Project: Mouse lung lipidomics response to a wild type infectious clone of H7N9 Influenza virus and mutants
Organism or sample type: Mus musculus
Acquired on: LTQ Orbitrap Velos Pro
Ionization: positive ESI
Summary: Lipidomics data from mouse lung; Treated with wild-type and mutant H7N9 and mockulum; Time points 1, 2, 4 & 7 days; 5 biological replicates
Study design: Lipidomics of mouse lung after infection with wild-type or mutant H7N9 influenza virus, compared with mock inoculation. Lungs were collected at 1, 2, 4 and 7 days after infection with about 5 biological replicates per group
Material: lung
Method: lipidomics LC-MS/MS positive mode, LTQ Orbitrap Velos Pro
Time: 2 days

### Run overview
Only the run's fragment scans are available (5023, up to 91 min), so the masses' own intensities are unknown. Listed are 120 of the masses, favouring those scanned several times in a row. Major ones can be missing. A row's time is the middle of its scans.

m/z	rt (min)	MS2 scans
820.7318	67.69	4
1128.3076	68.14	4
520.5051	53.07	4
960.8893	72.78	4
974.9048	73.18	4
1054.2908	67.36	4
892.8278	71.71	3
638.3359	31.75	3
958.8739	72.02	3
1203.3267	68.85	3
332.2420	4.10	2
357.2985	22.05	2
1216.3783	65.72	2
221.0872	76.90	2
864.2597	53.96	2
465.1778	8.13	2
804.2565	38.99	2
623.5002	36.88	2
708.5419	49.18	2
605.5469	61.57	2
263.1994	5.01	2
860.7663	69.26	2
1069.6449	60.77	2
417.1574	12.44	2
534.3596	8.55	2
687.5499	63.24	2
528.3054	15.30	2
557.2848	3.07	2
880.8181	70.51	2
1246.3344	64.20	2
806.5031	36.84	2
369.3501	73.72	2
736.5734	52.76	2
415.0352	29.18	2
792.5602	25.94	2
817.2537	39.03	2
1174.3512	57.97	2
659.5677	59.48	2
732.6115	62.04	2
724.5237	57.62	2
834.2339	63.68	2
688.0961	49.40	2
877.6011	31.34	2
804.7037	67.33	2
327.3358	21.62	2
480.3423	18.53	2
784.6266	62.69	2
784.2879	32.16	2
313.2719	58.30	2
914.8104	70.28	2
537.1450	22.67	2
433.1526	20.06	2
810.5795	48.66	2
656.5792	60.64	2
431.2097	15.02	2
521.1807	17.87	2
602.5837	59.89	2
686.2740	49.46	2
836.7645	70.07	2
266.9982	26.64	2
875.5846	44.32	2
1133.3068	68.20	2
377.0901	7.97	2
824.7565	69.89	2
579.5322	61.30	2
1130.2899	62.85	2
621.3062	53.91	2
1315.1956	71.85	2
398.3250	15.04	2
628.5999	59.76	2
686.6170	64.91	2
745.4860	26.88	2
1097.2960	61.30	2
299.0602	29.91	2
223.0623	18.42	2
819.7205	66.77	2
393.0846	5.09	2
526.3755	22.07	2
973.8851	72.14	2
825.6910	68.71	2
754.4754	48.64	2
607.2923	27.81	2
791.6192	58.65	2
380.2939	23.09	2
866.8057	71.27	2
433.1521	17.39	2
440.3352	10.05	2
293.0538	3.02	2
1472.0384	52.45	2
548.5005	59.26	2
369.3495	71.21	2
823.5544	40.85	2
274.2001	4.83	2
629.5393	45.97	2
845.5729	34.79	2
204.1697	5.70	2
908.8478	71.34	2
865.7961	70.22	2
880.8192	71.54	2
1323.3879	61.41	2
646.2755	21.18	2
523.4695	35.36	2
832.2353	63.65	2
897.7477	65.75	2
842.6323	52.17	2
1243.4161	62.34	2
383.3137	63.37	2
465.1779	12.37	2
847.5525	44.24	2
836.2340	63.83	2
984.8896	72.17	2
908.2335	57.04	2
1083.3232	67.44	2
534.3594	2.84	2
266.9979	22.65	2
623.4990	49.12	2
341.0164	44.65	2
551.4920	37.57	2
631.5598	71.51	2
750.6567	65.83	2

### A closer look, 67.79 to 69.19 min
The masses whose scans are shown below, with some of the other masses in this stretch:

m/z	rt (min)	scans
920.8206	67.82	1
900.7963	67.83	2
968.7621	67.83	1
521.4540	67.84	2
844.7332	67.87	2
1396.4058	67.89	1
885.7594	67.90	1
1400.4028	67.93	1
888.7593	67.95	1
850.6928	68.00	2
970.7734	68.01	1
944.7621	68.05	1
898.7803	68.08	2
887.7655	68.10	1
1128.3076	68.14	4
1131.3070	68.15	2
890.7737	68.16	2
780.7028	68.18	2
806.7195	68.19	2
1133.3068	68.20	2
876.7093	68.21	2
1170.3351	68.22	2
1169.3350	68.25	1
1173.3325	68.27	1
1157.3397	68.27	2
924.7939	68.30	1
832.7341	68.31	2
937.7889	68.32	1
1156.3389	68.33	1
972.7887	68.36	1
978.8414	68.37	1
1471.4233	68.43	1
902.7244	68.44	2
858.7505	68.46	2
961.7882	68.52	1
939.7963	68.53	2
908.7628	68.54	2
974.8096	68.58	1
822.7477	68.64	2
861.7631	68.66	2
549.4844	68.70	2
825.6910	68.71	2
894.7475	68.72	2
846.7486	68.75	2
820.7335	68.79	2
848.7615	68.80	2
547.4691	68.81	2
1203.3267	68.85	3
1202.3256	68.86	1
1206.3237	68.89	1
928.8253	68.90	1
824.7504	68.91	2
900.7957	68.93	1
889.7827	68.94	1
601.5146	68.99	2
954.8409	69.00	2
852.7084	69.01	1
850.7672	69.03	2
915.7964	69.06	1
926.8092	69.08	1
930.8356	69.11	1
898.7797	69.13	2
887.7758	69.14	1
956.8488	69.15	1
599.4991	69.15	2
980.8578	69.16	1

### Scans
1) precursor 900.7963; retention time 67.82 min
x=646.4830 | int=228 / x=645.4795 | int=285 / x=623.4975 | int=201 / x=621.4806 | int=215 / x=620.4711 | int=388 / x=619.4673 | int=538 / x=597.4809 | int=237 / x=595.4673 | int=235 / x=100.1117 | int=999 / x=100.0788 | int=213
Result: Tentative composition C57H106NO6+.

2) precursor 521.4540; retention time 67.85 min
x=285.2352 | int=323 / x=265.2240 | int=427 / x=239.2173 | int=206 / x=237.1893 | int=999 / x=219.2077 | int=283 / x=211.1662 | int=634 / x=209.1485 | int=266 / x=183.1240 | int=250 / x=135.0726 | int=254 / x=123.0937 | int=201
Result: Composition C33H61O4+; not identified further. A better scan would help confirm this. Much of the strong signal is not assigned to this ion.

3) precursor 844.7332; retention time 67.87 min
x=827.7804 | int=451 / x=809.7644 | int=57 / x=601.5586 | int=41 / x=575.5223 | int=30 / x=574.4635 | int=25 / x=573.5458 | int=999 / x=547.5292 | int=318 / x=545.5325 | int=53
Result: Composition C53H98NO6+; not identified further. Likely class: Glycerolipids. A better scan would help confirm this.

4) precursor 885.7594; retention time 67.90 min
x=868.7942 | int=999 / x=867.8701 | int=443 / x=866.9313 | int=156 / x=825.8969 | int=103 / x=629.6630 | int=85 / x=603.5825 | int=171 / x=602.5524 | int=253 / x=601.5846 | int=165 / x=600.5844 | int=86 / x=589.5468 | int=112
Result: Composition C55H101N2O6+; not identified further. Another ion of the same compound would help confirm this.

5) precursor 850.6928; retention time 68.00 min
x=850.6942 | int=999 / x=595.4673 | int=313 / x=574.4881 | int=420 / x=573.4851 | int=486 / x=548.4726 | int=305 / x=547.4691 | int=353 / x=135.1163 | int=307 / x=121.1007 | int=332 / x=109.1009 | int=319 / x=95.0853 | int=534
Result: Tentative composition C53H94NaO6+.

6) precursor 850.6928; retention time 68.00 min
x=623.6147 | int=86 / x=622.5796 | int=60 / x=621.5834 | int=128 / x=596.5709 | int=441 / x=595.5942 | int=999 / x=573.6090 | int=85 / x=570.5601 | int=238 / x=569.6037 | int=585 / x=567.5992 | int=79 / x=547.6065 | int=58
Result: Tentative composition C53H94NaO6+. The selected precursor is its M+1 isotope peak.

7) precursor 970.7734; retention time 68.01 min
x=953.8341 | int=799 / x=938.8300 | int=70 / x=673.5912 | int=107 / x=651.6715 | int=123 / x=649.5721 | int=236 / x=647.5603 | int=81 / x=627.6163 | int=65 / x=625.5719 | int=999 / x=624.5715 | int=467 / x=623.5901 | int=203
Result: Tentative composition C63H102NO6+. The selected precursor is its M+2 isotope peak.

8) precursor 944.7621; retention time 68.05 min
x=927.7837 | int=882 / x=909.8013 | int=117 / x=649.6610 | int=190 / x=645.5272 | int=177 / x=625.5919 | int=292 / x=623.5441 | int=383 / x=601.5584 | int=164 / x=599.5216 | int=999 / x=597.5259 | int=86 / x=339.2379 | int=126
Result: Tentative composition C61H102NO6+.
Peak formulas, by exact mass: 339.2379 C19H33NO4+• | 599.5216 C36H71O6+ | 601.5584 C43H71N+• | 625.5919 C43H77O2+ | 645.5272 C40H71NO5+• | 649.6610 C47H85+

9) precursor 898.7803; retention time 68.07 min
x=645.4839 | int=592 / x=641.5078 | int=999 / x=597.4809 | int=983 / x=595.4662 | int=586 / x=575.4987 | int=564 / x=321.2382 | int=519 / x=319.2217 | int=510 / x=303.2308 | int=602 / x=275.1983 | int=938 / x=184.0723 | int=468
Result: No formula scored well. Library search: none.

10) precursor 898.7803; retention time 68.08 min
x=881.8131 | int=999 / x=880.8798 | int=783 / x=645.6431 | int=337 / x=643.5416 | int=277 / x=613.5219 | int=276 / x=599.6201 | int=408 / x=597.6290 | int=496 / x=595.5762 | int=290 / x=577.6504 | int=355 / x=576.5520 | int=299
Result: Tentative composition C57H104NO6+.

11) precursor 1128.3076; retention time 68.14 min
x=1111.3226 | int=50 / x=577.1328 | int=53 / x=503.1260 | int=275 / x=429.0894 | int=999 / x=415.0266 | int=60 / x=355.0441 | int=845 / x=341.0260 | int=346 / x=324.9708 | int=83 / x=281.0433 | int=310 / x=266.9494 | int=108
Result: Reads as siloxane background ion. A better scan would help confirm this.

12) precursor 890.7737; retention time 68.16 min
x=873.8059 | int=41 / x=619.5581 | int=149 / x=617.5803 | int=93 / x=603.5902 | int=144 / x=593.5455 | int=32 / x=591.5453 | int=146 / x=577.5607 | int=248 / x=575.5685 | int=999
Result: Composition C55H104NO7+; not identified further. A better scan would help confirm this.

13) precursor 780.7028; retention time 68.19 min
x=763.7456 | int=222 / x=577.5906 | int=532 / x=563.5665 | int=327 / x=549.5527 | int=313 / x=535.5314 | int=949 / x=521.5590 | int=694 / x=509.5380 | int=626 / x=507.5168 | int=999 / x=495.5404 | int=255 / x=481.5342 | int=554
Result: Tentative composition C48H94NO6+.

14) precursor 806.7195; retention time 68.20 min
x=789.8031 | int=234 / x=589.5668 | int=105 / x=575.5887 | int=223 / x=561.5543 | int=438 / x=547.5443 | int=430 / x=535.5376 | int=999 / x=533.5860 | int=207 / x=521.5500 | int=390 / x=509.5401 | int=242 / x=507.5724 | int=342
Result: Composition C50H96NO6+; not identified further. A better scan would help confirm this.

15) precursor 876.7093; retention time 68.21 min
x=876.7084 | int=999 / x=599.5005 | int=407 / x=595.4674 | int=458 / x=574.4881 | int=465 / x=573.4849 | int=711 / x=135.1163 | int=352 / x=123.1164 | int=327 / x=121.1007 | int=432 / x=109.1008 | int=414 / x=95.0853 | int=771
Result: Tentative composition C55H96NaO6+.

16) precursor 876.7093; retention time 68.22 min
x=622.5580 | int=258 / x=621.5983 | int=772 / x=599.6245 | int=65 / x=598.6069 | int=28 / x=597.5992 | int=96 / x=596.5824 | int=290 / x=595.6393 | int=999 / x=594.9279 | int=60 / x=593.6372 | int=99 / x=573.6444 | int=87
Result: Tentative composition C55H96NaO6+.

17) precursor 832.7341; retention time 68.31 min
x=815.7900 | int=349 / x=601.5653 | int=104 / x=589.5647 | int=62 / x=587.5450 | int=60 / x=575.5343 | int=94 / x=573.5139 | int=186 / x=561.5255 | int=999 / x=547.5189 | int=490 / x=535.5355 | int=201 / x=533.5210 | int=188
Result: Tentative composition C52H98NO6+. A better scan would help confirm this.

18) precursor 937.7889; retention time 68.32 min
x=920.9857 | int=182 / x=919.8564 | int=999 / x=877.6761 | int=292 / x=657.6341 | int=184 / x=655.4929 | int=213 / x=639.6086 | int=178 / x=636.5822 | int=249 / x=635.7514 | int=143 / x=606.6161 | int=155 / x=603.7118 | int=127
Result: Tentative composition C59H105N2O6+. Another ion of the same compound would help confirm this.

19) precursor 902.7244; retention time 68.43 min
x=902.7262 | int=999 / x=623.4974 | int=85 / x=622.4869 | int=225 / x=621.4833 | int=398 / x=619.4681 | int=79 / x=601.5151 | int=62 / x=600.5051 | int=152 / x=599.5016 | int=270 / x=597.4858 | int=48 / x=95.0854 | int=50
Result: Tentative composition C57H98NaO6+.

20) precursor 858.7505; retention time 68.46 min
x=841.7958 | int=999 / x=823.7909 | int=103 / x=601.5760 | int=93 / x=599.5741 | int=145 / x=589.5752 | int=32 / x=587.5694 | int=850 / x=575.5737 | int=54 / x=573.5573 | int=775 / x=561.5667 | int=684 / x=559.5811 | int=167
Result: Tentative composition C54H100NO6+. A better scan would help confirm this.

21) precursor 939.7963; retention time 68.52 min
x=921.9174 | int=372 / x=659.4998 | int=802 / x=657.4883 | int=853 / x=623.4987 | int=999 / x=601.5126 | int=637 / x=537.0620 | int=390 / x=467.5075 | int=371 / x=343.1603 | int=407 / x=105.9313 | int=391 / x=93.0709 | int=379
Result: Tentative composition C60H107O7+.

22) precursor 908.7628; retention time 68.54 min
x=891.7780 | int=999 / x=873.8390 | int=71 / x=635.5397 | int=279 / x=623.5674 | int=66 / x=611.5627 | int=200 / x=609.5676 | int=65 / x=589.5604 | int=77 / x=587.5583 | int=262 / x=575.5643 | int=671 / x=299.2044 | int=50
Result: Tentative composition C58H102NO6+.
Peak formulas, by exact mass: 587.5583 C36H75O5+ | 611.5627 C41H73NO2+• | 635.5397 C43H71O3+

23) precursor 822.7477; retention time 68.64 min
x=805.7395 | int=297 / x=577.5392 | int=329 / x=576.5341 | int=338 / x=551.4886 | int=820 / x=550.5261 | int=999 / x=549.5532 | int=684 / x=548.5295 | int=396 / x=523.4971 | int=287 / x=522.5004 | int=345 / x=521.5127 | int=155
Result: Composition C51H100NO6+; not identified further. A better scan would help confirm this.

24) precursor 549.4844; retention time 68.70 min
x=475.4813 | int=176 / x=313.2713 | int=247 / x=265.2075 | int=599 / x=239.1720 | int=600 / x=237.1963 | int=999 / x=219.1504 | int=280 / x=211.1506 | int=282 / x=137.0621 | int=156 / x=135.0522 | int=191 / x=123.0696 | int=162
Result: Composition C35H65O4+; not identified further. A better scan would help confirm this. Much of the strong signal is not assigned to this ion.

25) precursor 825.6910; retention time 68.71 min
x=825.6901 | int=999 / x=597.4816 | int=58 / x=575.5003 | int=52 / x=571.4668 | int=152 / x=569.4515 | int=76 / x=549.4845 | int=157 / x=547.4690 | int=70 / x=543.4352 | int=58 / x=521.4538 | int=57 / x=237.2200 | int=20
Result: Tentative composition C51H94NaO6+.
Peak formulas, by exact mass: 237.2200 C16H29O+ | 543.4352 C33H60NaO4+ | 569.4515 C35H62NaO4+ | 571.4668 C35H64NaO4+ | 597.4816 C37H66NaO4+ | 825.6901 C51H94NaO6+ precursor

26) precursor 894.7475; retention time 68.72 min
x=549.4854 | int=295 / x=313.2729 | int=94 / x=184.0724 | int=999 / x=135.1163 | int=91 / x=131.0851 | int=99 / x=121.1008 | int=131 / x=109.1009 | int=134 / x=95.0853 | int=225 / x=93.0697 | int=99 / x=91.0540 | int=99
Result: triacylglycerol; TG 54:7; C57H96O6; [M+NH4]+.
Peak formulas, by exact mass: 91.0540 C7H7+ | 93.0697 C7H9+ | 95.0853 C7H11+ | 109.1009 C8H13+ | 121.1008 C9H13+ | 131.0851 C10H11+ | 135.1163 C10H15+ | 313.2729 C19H37O3+ | 549.4854 C35H65O4+

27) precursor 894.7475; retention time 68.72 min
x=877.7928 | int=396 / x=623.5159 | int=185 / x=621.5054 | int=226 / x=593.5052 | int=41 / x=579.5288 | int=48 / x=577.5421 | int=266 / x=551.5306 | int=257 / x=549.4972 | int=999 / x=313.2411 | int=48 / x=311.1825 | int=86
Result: Composition C57H100NO6+; not identified further. A better scan would help confirm this.

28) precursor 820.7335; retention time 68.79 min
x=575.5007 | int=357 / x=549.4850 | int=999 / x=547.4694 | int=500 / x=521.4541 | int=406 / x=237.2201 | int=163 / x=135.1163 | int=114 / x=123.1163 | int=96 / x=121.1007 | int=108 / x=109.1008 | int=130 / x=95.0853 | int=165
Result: Level 3: TG 48:2 | C51H94O6 | [M+NH4]+.
Peak formulas, by exact mass: 95.0853 C7H11+ | 109.1008 C8H13+ | 121.1007 C9H13+ | 123.1163 C9H15+ | 135.1163 C10H15+ | 237.2201 C16H29O+ | 521.4541 C33H61O4+ | 547.4694 C35H63O4+ | 549.4850 C35H65O4+ | 575.5007 C37H67O4+

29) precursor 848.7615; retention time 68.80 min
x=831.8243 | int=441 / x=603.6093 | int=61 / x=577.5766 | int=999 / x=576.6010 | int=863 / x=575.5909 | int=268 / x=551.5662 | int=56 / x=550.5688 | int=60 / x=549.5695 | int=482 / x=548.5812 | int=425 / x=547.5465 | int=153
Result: Composition C53H102NO6+; not identified further. A better scan would help confirm this.

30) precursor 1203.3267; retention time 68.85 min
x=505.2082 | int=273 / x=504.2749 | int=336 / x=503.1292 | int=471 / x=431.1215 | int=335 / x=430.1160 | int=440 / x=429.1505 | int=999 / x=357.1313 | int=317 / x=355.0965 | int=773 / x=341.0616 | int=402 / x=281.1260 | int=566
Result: Reads as siloxane background ion. A better scan would help confirm this.

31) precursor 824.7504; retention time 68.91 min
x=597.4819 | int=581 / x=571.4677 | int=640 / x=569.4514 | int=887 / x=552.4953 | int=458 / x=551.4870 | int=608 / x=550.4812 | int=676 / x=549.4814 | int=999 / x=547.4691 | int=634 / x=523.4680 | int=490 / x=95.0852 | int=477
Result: Small ions: 95.0852 C7H11+. No formula scored well. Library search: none.

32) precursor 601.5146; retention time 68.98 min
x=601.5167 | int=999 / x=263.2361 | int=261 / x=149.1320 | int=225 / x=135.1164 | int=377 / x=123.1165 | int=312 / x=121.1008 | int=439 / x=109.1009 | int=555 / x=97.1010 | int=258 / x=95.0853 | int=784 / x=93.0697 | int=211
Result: C39H69O4+; most likely C39H70O5 as [M+H-H2O]+. No structure assigned.
Peak formulas, by exact mass: 93.0697 C7H9+ | 95.0853 C7H11+ | 97.1010 C7H13+ | 109.1009 C8H13+ | 121.1008 C9H13+ | 123.1165 C9H15+ | 135.1164 C10H15+ | 149.1320 C11H17+ | 263.2361 C18H31O+ | 601.5167 C39H69O4+ precursor

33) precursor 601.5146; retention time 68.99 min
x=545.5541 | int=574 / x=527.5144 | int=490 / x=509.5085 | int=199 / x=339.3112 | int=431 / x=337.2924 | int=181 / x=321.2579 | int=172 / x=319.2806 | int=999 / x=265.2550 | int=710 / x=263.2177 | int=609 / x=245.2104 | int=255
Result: Tentative composition C39H69O4+. A better scan would help confirm this. Much of the strong signal is not assigned to this ion.

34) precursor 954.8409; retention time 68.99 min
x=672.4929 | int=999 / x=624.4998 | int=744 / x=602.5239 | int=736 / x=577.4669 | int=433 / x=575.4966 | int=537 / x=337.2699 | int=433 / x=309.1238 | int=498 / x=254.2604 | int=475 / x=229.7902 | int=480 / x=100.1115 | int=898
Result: Tentative composition C61H112NO6+.

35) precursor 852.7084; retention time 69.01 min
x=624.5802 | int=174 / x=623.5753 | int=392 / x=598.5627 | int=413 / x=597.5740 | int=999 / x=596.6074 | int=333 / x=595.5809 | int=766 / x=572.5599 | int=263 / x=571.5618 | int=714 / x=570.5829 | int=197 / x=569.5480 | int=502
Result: Tentative composition C53H96NaO6+. The selected precursor is its M+1 isotope peak.

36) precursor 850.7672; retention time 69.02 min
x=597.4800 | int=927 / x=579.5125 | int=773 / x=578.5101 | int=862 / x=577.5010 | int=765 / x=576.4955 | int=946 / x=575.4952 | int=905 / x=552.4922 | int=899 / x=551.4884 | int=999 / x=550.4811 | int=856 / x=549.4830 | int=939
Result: No formula scored well. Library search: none.

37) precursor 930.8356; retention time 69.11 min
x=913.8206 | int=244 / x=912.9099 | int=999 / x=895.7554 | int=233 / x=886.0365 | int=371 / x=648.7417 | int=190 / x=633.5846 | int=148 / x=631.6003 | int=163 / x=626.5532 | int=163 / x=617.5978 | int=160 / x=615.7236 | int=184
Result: Tentative composition C59H110NO6+. The selected precursor is its M+2 isotope peak.

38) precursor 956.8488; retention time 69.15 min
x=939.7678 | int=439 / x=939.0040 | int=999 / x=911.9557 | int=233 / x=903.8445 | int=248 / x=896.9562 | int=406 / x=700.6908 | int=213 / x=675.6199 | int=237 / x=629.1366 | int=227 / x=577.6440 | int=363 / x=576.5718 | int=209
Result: Tentative composition C61H112NO6+. The selected precursor is its M+2 isotope peak.

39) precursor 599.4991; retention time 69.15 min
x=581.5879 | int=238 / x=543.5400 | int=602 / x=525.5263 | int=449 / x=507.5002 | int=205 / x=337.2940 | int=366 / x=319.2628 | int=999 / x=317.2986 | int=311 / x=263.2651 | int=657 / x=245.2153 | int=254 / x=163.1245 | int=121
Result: Tentative composition C39H67O4+. Much of the strong signal is not assigned to this ion.

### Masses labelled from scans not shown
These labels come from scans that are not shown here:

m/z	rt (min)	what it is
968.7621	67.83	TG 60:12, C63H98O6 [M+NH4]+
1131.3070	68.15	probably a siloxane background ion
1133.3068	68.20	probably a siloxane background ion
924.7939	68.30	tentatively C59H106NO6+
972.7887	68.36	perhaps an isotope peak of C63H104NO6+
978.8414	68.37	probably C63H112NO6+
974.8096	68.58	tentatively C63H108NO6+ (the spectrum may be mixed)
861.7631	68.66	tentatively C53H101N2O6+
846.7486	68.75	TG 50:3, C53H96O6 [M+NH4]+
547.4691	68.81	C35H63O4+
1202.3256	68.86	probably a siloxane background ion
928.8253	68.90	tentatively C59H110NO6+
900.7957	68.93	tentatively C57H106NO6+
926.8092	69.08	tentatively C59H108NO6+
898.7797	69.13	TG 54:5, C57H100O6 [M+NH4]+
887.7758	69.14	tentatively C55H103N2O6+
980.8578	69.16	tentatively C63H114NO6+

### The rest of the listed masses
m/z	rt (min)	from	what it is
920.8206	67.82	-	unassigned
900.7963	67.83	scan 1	tentatively C57H106NO6+
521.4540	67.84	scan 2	probably C33H61O4+ (the spectrum may be mixed)
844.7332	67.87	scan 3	probably C53H98NO6+
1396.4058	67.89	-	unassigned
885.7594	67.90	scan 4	probably C55H101N2O6+
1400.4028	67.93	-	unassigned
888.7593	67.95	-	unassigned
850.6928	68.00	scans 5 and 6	perhaps an isotope peak of C53H94NaO6+
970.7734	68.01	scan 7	perhaps an isotope peak of C63H102NO6+
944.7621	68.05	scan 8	tentatively C61H102NO6+
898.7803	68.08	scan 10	tentatively C57H104NO6+
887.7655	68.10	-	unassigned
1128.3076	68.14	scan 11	probably a siloxane background ion
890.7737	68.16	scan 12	probably C55H104NO7+
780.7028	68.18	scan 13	tentatively C48H94NO6+
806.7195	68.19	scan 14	probably C50H96NO6+
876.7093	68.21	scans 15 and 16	perhaps an isotope peak of C55H96NaO6+
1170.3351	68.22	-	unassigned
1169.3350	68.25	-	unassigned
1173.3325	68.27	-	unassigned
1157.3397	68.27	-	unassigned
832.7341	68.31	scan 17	tentatively C52H98NO6+
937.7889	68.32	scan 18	tentatively C59H105N2O6+
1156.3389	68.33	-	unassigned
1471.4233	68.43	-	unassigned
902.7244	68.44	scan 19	perhaps an isotope peak of C57H98NaO6+
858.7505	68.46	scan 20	tentatively C54H100NO6+
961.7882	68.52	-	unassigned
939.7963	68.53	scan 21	tentatively C60H107O7+
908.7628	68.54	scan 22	tentatively C58H102NO6+
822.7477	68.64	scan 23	probably C51H100NO6+
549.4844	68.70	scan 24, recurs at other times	probably C35H65O4+ (the spectrum may be mixed) (perhaps background, or a peak's tail)
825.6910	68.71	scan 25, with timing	probably [M+Na]+ of the molecule that gives 820.7335 (TG 48:2)
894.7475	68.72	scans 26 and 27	TG 54:7, C57H96O6 [M+NH4]+
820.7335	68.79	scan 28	TG 48:2, C51H94O6 [M+NH4]+
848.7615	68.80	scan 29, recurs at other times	probably C53H102NO6+ (perhaps background, or a peak's tail)
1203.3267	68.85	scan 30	probably a siloxane background ion
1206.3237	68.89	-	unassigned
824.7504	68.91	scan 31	unassigned
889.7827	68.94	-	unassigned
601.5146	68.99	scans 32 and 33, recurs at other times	probably C39H70O5 [M+H-H2O]+ (perhaps background, or a peak's tail)
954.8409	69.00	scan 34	tentatively C61H112NO6+
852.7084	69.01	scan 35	perhaps an isotope peak of C53H96NaO6+
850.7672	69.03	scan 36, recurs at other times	unassigned (perhaps background, or a peak's tail)
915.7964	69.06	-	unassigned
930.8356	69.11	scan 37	perhaps an isotope peak of C59H110NO6+
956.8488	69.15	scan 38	perhaps an isotope peak of C61H112NO6+
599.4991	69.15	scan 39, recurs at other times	tentatively C39H67O4+ (the spectrum may be mixed) (perhaps background, or a peak's tail)

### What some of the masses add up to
- At 68.79 min, 2 masses probably come from one molecule, TG 48:2 (C51H94O6): 820.7335 [M+NH4]+ and 825.6910 [M+Na]+.